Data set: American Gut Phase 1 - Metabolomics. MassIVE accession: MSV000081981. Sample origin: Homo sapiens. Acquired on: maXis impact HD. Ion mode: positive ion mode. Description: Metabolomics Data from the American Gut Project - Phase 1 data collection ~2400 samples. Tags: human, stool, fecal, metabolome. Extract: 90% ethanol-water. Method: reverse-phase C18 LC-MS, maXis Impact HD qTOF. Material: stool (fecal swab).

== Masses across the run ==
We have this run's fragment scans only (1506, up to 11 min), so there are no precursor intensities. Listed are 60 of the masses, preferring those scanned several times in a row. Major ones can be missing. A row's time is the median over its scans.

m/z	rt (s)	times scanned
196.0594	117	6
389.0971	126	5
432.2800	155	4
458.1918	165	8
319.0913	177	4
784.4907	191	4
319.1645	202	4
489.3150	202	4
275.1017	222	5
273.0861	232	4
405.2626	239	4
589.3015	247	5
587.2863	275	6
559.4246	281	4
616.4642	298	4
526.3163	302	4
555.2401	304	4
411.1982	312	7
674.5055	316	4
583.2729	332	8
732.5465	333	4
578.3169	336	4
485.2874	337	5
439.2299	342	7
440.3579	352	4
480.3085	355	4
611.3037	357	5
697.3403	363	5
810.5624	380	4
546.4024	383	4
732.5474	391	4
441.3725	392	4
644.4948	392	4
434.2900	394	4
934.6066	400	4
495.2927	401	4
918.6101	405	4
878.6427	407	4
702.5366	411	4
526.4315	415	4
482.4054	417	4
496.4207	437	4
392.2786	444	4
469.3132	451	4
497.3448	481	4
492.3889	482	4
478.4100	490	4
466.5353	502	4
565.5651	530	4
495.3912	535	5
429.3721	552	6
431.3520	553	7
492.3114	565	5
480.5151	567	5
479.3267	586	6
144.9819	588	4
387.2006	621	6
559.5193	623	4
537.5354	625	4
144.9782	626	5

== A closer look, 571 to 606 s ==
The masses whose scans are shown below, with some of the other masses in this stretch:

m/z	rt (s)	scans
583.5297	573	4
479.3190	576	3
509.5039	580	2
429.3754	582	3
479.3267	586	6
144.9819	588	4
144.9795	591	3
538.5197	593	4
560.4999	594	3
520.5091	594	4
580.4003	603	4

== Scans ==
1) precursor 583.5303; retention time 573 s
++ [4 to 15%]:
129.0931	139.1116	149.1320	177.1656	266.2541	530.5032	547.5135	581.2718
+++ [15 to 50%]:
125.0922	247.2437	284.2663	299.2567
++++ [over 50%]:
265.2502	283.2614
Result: Composition C36H71O5+; not identified further. This scan alone may not settle the call.

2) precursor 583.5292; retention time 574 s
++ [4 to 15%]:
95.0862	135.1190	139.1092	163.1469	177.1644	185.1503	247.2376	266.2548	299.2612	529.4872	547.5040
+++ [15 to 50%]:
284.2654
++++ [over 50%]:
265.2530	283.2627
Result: Composition C36H71O5+; not identified further. This scan alone may not settle the call.
Fragment ions:
95.0862: C7H11+
163.1469: C12H19+
177.1644: C13H21+
265.2530: C18H33O+
283.2627: C18H35O2+
547.5040: C36H67O3+ loss of 2 H2O
Structure candidates for C36H70O5 [M+H]+, most likely first:
12-(7-hydroxyoctadecanoyloxy)octadecanoic acid, CCCCCCCCCCCC(O)CCCCCC(=O)OC(CCCCCC)CCCCCCCCCCC(=O)O (0.13)
12-(12-hydroxyoctadecanoyloxy)octadecanoic acid, CCCCCCC(O)CCCCCCCCCCC(=O)OC(CCCCCC)CCCCCCCCCCC(=O)O (0.12)
4-(12-hydroxyoctadecanoyloxy)octadecanoic acid, CCCCCCCCCCCCCCC(CCC(=O)O)OC(=O)CCCCCCCCCCC(O)CCCCCC (0.03)
other (0.72)

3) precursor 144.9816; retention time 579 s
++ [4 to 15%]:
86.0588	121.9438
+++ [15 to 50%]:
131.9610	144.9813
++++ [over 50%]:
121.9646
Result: Likely formula C2H6ClO3P ([M+H]+, ion C2H7ClO3P+). Some main peaks are unassigned, so the spectrum may be mixed.

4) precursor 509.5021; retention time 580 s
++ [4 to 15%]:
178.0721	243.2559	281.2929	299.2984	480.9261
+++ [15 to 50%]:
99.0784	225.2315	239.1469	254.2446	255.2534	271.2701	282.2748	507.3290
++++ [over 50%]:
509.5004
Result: Tentative composition C32H65N2O2+. This scan alone may not settle the call.

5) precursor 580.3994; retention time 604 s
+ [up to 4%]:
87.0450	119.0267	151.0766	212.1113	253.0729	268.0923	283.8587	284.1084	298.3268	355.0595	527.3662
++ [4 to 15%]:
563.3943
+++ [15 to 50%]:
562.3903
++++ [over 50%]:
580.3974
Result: Tentative composition C36H54NO5+.

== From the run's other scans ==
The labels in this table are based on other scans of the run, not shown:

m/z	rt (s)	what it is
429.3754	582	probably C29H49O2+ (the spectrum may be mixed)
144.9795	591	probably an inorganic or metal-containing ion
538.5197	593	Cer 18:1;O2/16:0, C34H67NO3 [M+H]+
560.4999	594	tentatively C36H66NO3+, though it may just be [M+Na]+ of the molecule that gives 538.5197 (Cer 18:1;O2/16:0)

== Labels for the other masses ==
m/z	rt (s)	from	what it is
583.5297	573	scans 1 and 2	probably C36H71O5+
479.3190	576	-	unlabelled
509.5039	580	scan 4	tentatively C32H65N2O2+
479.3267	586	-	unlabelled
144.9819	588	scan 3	probably C2H6ClO3P [M+H]+ (the spectrum may be mixed)
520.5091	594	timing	probably [M+H-H2O]+ of the molecule that gives 538.5197 (Cer 18:1;O2/16:0)
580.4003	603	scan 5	tentatively C36H54NO5+

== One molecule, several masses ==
- At 593 s, 2 masses probably come from one molecule, Cer 18:1;O2/16:0 (C34H67NO3): 538.5197 [M+H]+ and 520.5091 [M+H-H2O]+.